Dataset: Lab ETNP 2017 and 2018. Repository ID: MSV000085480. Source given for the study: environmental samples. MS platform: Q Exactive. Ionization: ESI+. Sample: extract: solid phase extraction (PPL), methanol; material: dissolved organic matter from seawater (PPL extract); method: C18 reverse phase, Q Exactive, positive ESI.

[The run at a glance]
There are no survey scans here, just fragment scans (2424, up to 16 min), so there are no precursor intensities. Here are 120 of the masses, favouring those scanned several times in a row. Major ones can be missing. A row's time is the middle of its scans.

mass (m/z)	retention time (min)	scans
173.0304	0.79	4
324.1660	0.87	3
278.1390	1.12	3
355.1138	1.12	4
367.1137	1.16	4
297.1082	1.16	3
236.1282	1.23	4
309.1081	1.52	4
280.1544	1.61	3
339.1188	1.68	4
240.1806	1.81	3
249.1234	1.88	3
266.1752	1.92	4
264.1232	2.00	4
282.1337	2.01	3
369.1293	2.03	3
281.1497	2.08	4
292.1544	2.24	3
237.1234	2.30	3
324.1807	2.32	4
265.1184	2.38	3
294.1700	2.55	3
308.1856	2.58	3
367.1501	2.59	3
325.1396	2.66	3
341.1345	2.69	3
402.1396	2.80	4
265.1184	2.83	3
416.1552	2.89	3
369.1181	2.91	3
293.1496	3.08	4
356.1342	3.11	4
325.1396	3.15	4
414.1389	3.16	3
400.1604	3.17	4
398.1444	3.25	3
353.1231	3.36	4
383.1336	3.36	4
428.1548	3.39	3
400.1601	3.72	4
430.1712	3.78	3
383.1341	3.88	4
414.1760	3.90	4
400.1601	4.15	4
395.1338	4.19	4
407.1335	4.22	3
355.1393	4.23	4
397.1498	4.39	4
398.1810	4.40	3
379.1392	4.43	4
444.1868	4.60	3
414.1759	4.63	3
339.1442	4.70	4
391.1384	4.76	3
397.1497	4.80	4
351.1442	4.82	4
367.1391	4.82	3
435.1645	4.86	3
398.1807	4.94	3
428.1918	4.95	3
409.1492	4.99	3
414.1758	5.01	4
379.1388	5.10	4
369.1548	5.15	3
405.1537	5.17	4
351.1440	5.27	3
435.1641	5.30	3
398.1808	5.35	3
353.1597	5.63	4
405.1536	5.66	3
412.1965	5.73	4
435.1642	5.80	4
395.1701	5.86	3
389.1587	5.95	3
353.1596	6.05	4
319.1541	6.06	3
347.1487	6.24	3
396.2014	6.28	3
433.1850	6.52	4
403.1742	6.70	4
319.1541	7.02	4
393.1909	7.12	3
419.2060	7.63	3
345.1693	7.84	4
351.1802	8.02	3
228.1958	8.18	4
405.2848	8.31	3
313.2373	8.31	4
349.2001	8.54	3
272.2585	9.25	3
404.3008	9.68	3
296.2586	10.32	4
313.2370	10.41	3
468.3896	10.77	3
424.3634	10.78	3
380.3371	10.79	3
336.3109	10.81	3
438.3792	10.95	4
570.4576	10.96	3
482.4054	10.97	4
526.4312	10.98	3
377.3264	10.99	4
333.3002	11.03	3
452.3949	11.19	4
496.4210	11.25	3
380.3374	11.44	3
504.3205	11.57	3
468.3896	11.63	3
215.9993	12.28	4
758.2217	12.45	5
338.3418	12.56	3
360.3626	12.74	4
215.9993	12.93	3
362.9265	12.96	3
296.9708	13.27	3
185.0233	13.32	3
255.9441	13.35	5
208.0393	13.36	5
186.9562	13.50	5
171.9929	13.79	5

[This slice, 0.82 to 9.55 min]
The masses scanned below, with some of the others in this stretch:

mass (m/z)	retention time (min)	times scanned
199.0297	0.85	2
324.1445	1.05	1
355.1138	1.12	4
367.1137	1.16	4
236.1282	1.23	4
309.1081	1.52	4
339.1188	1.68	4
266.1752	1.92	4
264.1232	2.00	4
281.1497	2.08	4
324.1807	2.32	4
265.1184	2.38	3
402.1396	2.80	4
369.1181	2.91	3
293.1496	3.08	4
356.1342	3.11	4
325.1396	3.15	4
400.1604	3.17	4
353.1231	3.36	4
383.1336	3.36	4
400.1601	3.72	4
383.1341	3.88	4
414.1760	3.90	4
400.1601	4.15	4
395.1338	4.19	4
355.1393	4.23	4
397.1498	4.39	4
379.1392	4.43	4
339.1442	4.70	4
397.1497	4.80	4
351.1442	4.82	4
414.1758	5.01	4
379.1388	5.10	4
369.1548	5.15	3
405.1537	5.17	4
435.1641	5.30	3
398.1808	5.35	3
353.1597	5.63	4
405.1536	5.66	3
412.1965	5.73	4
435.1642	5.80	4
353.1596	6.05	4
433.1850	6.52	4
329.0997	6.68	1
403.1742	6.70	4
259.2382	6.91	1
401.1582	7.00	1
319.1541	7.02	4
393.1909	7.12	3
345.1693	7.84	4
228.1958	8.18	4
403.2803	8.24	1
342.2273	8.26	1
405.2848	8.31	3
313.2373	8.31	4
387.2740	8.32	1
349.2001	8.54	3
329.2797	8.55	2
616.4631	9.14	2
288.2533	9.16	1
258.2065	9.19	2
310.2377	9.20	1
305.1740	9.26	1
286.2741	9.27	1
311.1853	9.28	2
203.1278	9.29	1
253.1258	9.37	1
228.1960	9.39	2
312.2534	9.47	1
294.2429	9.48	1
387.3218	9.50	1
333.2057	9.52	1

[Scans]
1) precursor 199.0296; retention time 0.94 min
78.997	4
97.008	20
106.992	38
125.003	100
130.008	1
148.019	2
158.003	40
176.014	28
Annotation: Likely calcium adduct ion: CaC8H7N4+. This scan alone may not settle the call.

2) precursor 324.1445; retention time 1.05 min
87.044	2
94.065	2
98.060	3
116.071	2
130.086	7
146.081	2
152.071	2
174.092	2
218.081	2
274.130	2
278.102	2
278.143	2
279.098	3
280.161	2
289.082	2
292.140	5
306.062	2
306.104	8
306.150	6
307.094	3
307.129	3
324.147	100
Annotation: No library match. No formula scored well. Precursor loses C2H6O to 278.102. Low-mass fragments fit 152.071 C8H10NO2+, 146.081 C6H12NO3+, 130.086 C6H12NO2+, 116.071 C5H10NO2+, 98.060 C5H8NO+, 94.065 C6H8N+, 87.044 C4H7O2+.

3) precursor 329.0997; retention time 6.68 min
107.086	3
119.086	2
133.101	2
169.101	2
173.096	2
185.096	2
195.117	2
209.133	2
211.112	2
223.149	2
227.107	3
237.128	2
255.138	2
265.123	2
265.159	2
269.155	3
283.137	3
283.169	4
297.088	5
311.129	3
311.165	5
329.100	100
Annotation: C16H18NaO6+; most likely C16H18O6 as [M+Na]+. No structure assigned. This ion alone may not settle the call.
Peak formulas, by exact mass: 107.086 C8H11+; 119.086 C9H11+; 133.101 C10H13+; 169.101 C13H13+; 173.096 C12H13O+; 185.096 C13H13O+; 211.112 C15H15O+; 227.107 C15H15O2+; 329.100 C16H18NaO6+ (precursor)

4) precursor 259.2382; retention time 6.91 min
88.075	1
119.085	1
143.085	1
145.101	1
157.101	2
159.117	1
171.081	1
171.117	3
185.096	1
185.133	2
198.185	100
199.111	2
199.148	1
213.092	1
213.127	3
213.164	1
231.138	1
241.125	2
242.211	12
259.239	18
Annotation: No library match. Formula candidates: C14H31N2O2+ 0.87. The first would be C14H30N2O2 as [M+H]+. Assuming C14H31N2O2+: fragment formulas: 242.211 C14H28NO2+, 198.185 C12H24NO+. Precursor loses NH3 to 242.211.

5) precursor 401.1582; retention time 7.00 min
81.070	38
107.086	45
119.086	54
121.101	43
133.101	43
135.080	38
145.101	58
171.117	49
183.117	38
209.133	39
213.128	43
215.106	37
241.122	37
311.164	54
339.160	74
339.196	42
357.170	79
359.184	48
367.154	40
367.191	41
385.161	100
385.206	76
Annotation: Tentative composition C20H26NaO7+. This scan alone may not settle the call.
Peak formulas, by exact mass: 81.070 C6H9+; 107.086 C8H11+; 119.086 C9H11+; 121.101 C9H13+; 133.101 C10H13+; 135.080 C9H11O+; 145.101 C11H13+; 171.117 C13H15+; 183.117 C14H15+; 209.133 C16H17+; 213.128 C15H17O+; 215.106 C14H15O2+; 241.122 C16H17O2+

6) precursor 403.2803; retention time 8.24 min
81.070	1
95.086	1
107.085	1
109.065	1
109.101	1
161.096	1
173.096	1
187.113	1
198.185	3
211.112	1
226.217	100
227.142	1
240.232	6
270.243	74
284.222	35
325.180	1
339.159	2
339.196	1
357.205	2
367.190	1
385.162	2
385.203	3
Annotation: C20H39N2O6+; most likely C20H38N2O6 as [M+H]+. No structure assigned.
Peak formulas, by exact mass: 226.217 C14H28NO+; 240.232 C15H30NO+; 270.243 C16H32NO2+; 284.222 C16H30NO3+
Possible structures for C20H38N2O6 [M+H]+ (probability): CCCCCCCCCCCC(=O)N(CCO)CCN(CC(=O)O)CC(=O)O: 28%; CCCCCCCCCCCC(=O)NCCN(CCOCC(=O)O)CC(=O)O: 8%; not listed: 64%

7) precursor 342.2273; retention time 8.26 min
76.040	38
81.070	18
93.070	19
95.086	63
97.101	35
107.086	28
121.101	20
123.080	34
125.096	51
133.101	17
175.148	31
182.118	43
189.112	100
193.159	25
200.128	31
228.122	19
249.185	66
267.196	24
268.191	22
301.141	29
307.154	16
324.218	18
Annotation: A weak lead: FA 16:2;O2 amide of glycine, C18H31NO5, [M+H]+.
Peak formulas, by exact mass: 76.040 C2H6NO2+; 81.070 C6H9+; 93.070 C7H9+; 95.086 C7H11+; 97.101 C7H13+; 107.086 C8H11+; 121.101 C9H13+; 123.080 C8H11O+; 125.096 C8H13O+; 133.101 C10H13+; 175.148 C13H19+; 182.118 C10H16NO2+; 189.112 C9H17O4+; 193.159 C13H21O+; 200.128 C10H18NO3+; 249.185 C16H25O2+ (C2H7NO3 lost); 267.196 C16H27O3+ (C2H5NO2 lost); 268.191 C15H26NO3+ (C3H6O2 lost); 324.218 C18H30NO4+ (H2O lost)

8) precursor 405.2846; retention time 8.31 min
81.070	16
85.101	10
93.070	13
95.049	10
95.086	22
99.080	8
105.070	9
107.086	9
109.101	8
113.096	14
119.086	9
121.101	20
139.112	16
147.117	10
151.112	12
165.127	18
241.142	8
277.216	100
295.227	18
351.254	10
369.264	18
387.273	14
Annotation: A weak lead: MG 18:1;O3, C21H40O7, [M+H]+.
Peak formulas, by exact mass: 81.070 C6H9+; 85.101 C6H13+; 93.070 C7H9+; 95.049 C6H7O+; 95.086 C7H11+; 99.080 C6H11O+; 105.070 C8H9+; 107.086 C8H11+; 109.101 C8H13+; 113.096 C7H13O+; 119.086 C9H11+; 121.101 C9H13+; 139.112 C9H15O+; 147.117 C11H15+; 151.112 C10H15O+; 165.127 C11H17O+; 277.216 C18H29O2+; 295.227 C18H31O3+; 351.254 C21H35O4+ (3 H2O lost); 369.264 C21H37O5+ (2 H2O lost)

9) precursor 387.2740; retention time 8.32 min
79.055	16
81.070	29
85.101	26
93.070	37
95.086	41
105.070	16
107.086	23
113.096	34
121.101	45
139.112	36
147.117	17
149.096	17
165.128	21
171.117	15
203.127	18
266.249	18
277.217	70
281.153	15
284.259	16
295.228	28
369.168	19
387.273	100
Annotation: Elutes with scan 8, and together they fit one molecule, C21H40O7, as [M+H]+ there and [M+H-H2O]+ here. That would make the ion C21H39O6+.
Peak formulas, by exact mass: 79.055 C6H7+; 81.070 C6H9+; 85.101 C6H13+; 93.070 C7H9+; 95.086 C7H11+; 105.070 C8H9+; 107.086 C8H11+; 113.096 C7H13O+; 121.101 C9H13+; 139.112 C9H15O+; 147.117 C11H15+; 149.096 C10H13O+; 165.128 C11H17O+; 171.117 C13H15+; 203.127 C10H19O4+; 277.217 C18H29O2+; 387.273 C21H39O6+ (precursor)

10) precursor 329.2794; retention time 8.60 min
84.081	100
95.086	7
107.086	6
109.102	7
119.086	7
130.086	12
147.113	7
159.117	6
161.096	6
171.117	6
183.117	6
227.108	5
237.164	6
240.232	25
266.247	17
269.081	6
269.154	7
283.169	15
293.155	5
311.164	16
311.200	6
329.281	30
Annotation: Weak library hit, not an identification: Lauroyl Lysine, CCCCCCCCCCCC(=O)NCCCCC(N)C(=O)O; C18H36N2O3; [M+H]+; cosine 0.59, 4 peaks. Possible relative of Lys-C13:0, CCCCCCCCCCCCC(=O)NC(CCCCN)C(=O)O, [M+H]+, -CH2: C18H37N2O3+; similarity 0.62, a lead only. Formula candidates: C18H37N2O3+ 0.26. Low-mass fragments fit 147.113 C6H15N2O2+, 130.086 C6H12NO2+, 119.086 C9H11+, 107.086 C8H11+, 95.086 C7H11+, 84.081 C5H10N+. Often a marker: 84.081 (lysine or pipecolate immonium); isomers are possible.

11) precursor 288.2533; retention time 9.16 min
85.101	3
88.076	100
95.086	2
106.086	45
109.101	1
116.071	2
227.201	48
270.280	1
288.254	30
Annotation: Neutral formula C16H33NO3 ([M+H]+); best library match Lauryl diethanolamide, SMILES CCCCCCCCCCCC(=O)N(CCO)CCO. Chain isomers are possible. Belongs to Fatty Acyls.
Peak formulas, by exact mass: 85.101 C6H13+; 88.076 C4H10NO+; 95.086 C7H11+; 106.086 C4H12NO2+; 109.101 C8H13+; 227.201 C14H27O2+ (C2H7NO lost); 288.254 C16H34NO3+ (precursor)

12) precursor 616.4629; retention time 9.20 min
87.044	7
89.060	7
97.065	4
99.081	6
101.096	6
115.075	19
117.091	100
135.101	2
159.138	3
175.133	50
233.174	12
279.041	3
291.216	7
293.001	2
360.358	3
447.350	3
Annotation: PPG (10), CC(O)COC(C)COC(C)COC(C)COC(C)COC(C)COC(C)COC(C)COC(C)COC(C)CO or a close isomer (C30H62O11, [M+NH4]+). Class: Organooxygen compounds.
Peak formulas, by exact mass: 87.044 C4H7O2+; 89.060 C4H9O2+; 99.081 C6H11O+; 101.096 C6H13O+; 115.075 C6H11O2+; 117.091 C6H13O2+; 175.133 C9H19O3+; 233.174 C12H25O4+; 291.216 C15H31O5+
Possible structures for C30H62O11 [M+NH4]+ (probability): PPG (10), CC(O)COC(C)COC(C)COC(C)COC(C)COC(C)COC(C)COC(C)COC(C)COC(C)CO: 48%; CC(O)COC(C)COC(C)COC(C)COC(C)COCC(C)OCC(C)OCC(C)OCC(C)OCC(C)O: 10%; not listed: 42%

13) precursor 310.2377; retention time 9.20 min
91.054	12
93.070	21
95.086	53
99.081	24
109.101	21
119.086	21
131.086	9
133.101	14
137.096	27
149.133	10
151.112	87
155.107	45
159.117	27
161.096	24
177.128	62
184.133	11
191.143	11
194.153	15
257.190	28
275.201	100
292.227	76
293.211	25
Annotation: The ion is C18H32NO3+.
Peak formulas, by exact mass: 91.054 C7H7+; 93.070 C7H9+; 95.086 C7H11+; 99.081 C6H11O+; 109.101 C8H13+; 119.086 C9H11+; 131.086 C10H11+; 133.101 C10H13+; 137.096 C9H13O+; 149.133 C11H17+; 151.112 C10H15O+; 155.107 C9H15O2+; 159.117 C12H15+; 161.096 C11H13O+; 177.128 C12H17O+; 184.133 C10H18NO2+; 191.143 C13H19O+; 194.153 C12H20NO+; 257.190 C18H25O+ (2 H2O + NH3 lost); 275.201 C18H27O2+ (H2O + NH3 lost); 292.227 C18H30NO2+ (H2O lost); 293.211 C18H29O3+ (NH3 lost)

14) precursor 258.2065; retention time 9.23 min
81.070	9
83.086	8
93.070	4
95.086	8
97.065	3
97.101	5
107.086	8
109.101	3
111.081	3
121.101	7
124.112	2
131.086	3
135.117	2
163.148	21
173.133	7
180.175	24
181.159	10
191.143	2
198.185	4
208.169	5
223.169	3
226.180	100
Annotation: The ion is C14H28NO3+. Class: Fatty Acyls.
Peak formulas, by exact mass: 81.070 C6H9+; 83.086 C6H11+; 93.070 C7H9+; 95.086 C7H11+; 97.101 C7H13+; 107.086 C8H11+; 121.101 C9H13+; 163.148 C12H19+; 173.133 C13H17+; 180.175 C12H22N+ (C2H6O3 lost); 181.159 C12H21O+ (C2H7NO2 lost); 208.169 C13H22NO+; 226.180 C13H24NO2+ (CH4O lost)

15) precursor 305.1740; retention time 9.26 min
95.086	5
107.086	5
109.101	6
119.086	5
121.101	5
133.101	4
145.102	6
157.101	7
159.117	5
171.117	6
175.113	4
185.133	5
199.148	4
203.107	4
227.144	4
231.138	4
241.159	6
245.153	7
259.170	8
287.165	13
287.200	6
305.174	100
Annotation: The ion is C18H25O4+.
Peak formulas, by exact mass: 95.086 C7H11+; 107.086 C8H11+; 109.101 C8H13+; 119.086 C9H11+; 121.101 C9H13+; 133.101 C10H13+; 145.102 C11H13+; 157.101 C12H13+; 159.117 C12H15+; 171.117 C13H15+; 175.113 C12H15O+; 185.133 C14H17+; 199.148 C15H19+; 203.107 C13H15O2+; 231.138 C15H19O2+ (C3H6O2 lost); 241.159 C17H21O+ (CH2O2 + H2O lost); 245.153 C16H21O2+ (C2H4O2 lost); 259.170 C17H23O2+ (CH2O2 lost); 287.165 C18H23O3+ (H2O lost); 305.174 C18H25O4+ (precursor)

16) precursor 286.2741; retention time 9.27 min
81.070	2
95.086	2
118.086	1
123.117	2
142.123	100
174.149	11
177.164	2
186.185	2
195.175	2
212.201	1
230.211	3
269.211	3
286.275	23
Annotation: C17H36NO2+; most likely C17H35NO2 as [M+H]+. No structure assigned.
Peak formulas, by exact mass: 142.123 C8H16NO+; 174.149 C9H20NO2+; 286.275 C17H36NO2+ (precursor)

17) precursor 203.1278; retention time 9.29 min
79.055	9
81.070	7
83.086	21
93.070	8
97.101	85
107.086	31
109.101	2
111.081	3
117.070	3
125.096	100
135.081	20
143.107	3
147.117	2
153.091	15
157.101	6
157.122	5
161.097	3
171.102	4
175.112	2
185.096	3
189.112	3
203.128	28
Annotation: The ion is C10H19O4+. May be an in-source fragment.
Peak formulas, by exact mass: 79.055 C6H7+; 81.070 C6H9+; 83.086 C6H11+; 93.070 C7H9+; 97.101 C7H13+; 107.086 C8H11+; 125.096 C8H13O+ (C2H6O3 lost); 135.081 C9H11O+; 153.091 C9H13O2+; 157.122 C9H17O2+ (CH2O2 lost); 171.102 C9H15O3+ (CH4O lost); 203.128 C10H19O4+ (precursor)

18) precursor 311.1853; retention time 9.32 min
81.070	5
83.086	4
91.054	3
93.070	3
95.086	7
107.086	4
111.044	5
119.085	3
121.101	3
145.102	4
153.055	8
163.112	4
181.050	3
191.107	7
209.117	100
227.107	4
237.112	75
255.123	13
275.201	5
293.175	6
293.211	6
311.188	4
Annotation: Tentative composition C17H27O5+.
Peak formulas, by exact mass: 81.070 C6H9+; 95.086 C7H11+; 111.044 C6H7O2+; 153.055 C8H9O3+; 163.112 C11H15O+; 191.107 C12H15O2+; 209.117 C12H17O3+; 237.112 C13H17O4+ (C4H10O lost); 255.123 C13H19O5+ (C4H8 lost); 293.175 C17H25O4+ (H2O lost); 311.188 C17H27O5+ (precursor)

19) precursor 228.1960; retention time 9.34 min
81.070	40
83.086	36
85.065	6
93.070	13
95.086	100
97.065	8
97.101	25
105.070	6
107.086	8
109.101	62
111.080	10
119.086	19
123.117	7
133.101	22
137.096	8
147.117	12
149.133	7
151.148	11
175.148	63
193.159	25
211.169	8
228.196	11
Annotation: The ion is C13H26NO2+. Class: Fatty Acyls.
Peak formulas, by exact mass: 81.070 C6H9+; 83.086 C6H11+; 85.065 C5H9O+; 93.070 C7H9+; 95.086 C7H11+; 97.065 C6H9O+; 97.101 C7H13+; 105.070 C8H9+; 107.086 C8H11+; 109.101 C8H13+; 111.080 C7H11O+; 119.086 C9H11+; 123.117 C9H15+; 133.101 C10H13+; 147.117 C11H15+; 149.133 C11H17+; 151.148 C11H19+ (C2H7NO2 lost); 175.148 C13H19+ (2 H2O + NH3 lost); 193.159 C13H21O+ (H2O + NH3 lost); 211.169 C13H23O2+ (NH3 lost); 228.196 C13H26NO2+ (precursor)

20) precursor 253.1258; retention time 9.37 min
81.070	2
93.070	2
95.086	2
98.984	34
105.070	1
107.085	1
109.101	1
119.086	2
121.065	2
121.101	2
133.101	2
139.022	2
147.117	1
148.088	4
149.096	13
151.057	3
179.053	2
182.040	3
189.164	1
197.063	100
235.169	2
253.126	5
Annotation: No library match. No formula scored well. Precursor loses C4H8 to 197.063. Low-mass fragments fit 149.096 C10H13O+.

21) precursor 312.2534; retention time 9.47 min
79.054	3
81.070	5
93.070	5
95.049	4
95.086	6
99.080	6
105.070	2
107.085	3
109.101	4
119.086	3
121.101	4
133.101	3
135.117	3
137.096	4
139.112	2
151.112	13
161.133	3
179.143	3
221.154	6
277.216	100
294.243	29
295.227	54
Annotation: The ion is C18H34NO3+.
Peak formulas, by exact mass: 81.070 C6H9+; 93.070 C7H9+; 95.049 C6H7O+; 95.086 C7H11+; 99.080 C6H11O+; 121.101 C9H13+; 151.112 C10H15O+; 277.216 C18H29O2+ (H2O + NH3 lost); 294.243 C18H32NO2+ (H2O lost); 295.227 C18H31O3+ (NH3 lost)

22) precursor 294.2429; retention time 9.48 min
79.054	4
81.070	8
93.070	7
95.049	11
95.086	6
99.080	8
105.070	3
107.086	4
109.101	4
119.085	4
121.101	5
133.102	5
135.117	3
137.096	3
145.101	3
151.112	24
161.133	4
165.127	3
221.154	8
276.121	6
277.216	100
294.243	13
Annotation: The ion is C18H32NO2+.
Peak formulas, by exact mass: 81.070 C6H9+; 93.070 C7H9+; 95.049 C6H7O+; 95.086 C7H11+; 99.080 C6H11O+; 119.085 C9H11+; 121.101 C9H13+; 133.102 C10H13+; 151.112 C10H15O+; 161.133 C12H17+; 221.154 C14H21O2+ (C4H11N lost); 277.216 C18H29O2+ (NH3 lost); 294.243 C18H32NO2+ (precursor)

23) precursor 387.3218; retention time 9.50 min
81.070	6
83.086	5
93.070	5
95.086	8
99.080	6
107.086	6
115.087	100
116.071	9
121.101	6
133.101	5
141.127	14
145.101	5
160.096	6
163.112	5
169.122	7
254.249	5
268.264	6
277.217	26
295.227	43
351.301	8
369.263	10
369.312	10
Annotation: Tentatively 3-hydroxyhexadecanoyl ornithine, CCCCCCCCCCCCCC(O)CC(=O)NC(CCCN)C(=O)O or a related isomer (C21H42N2O4, [M+H]+). Class: Carboxylic acids and derivatives.
Peak formulas, by exact mass: 81.070 C6H9+; 83.086 C6H11+; 93.070 C7H9+; 95.086 C7H11+; 99.080 C6H11O+; 107.086 C8H11+; 115.087 C5H11N2O+; 116.071 C5H10NO2+; 121.101 C9H13+; 133.101 C10H13+; 141.127 C9H17O+; 145.101 C11H13+; 160.096 C7H14NO3+; 163.112 C11H15O+; 169.122 C10H17O2+; 254.249 C16H32NO+; 268.264 C17H34NO+; 277.217 C18H29O2+; 295.227 C18H31O3+; 351.301 C21H39N2O2+ (2 H2O lost); 369.312 C21H41N2O3+ (H2O lost)

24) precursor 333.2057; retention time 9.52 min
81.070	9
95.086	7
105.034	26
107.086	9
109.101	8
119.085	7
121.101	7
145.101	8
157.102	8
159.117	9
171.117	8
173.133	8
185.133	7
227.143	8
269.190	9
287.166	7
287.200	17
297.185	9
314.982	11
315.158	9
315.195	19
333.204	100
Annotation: The ion is C20H29O4+.
Peak formulas, by exact mass: 81.070 C6H9+; 95.086 C7H11+; 105.034 C7H5O+; 107.086 C8H11+; 109.101 C8H13+; 119.085 C9H11+; 121.101 C9H13+; 145.101 C11H13+; 157.102 C12H13+; 159.117 C12H15+; 171.117 C13H15+; 173.133 C13H17+; 185.133 C14H17+; 227.143 C16H19O+; 269.190 C19H25O+ (CH2O2 + H2O lost); 287.200 C19H27O2+ (CH2O2 lost); 297.185 C20H25O2+ (2 H2O lost); 315.195 C20H27O3+ (H2O lost); 333.204 C20H29O4+ (precursor)

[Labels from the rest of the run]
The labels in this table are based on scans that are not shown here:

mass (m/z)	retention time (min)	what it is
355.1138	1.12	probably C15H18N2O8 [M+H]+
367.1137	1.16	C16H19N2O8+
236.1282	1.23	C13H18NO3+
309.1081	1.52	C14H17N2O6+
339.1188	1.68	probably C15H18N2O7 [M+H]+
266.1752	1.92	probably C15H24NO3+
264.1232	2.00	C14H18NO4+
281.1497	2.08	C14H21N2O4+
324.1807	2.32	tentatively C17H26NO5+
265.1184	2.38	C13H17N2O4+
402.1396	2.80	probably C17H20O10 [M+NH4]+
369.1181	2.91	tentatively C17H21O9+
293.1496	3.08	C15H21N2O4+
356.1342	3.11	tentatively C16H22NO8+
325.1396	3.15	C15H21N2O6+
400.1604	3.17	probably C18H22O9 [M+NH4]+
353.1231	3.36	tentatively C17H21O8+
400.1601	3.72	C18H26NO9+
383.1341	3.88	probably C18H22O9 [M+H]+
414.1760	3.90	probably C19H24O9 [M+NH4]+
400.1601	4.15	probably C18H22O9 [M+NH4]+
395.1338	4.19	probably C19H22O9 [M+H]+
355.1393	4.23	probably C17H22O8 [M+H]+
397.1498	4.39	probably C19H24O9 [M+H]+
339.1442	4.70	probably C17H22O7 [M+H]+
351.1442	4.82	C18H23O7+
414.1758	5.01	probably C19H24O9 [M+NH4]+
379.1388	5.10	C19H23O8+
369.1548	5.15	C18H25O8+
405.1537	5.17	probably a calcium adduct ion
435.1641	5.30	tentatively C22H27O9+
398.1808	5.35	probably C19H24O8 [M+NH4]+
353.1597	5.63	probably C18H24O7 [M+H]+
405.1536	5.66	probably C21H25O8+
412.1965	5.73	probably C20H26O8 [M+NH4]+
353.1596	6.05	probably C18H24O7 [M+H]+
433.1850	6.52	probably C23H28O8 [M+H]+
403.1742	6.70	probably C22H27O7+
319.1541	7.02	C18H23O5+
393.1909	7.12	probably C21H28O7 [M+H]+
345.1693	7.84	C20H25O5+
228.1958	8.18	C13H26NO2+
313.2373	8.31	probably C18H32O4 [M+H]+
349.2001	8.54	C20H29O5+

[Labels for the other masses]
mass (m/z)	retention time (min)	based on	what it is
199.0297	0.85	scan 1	probably a calcium adduct ion
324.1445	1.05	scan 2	unassigned
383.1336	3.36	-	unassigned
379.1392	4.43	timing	probably [M+H-H2O]+ of the molecule that gives 397.1498 (C19H24O9)
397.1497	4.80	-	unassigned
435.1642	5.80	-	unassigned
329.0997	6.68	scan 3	probably C16H18O6 [M+Na]+
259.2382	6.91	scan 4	unassigned
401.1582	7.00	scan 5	tentatively C20H26NaO7+
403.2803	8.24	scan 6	probably C20H38N2O6 [M+H]+
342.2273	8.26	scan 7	tentatively FA 16:2;O2 amide of glycine, C18H31NO5 [M+H]+
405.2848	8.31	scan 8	tentatively MG 18:1;O3, C21H40O7 [M+H]+
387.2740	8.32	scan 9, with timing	probably [M+H-H2O]+ of the molecule that gives 405.2848 (tentatively MG 18:1;O3)
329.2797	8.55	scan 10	unassigned
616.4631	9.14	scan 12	PPG (10) or an isomer, C30H62O11 [M+NH4]+, usually a lab contaminant
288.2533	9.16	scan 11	putatively Lauryl diethanolamide or an isomer, C16H33NO3 [M+H]+, usually a lab contaminant
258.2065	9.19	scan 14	C14H28NO3+
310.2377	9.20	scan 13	C18H32NO3+
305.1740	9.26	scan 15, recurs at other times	C18H25O4+ (perhaps background, or a peak's tail)
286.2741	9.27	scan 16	probably C17H35NO2 [M+H]+
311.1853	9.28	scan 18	tentatively C17H27O5+
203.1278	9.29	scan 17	C10H19O4+
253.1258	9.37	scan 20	unassigned
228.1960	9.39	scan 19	C13H26NO2+
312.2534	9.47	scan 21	C18H34NO3+
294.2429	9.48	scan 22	C18H32NO2+
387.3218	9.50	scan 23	tentatively 3-hydroxyhexadecanoyl ornithine or an isomer, C21H42N2O4 [M+H]+
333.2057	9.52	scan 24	C20H29O4+

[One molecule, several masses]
- At 4.39 min, 2 masses probably come from one molecule, C19H24O9: 397.1498 [M+H]+ and 379.1392 [M+H-H2O]+.
- At 8.31 min, 2 masses probably come from one molecule, tentatively MG 18:1;O3 (C21H40O7): 405.2848 [M+H]+ and 387.2740 [M+H-H2O]+.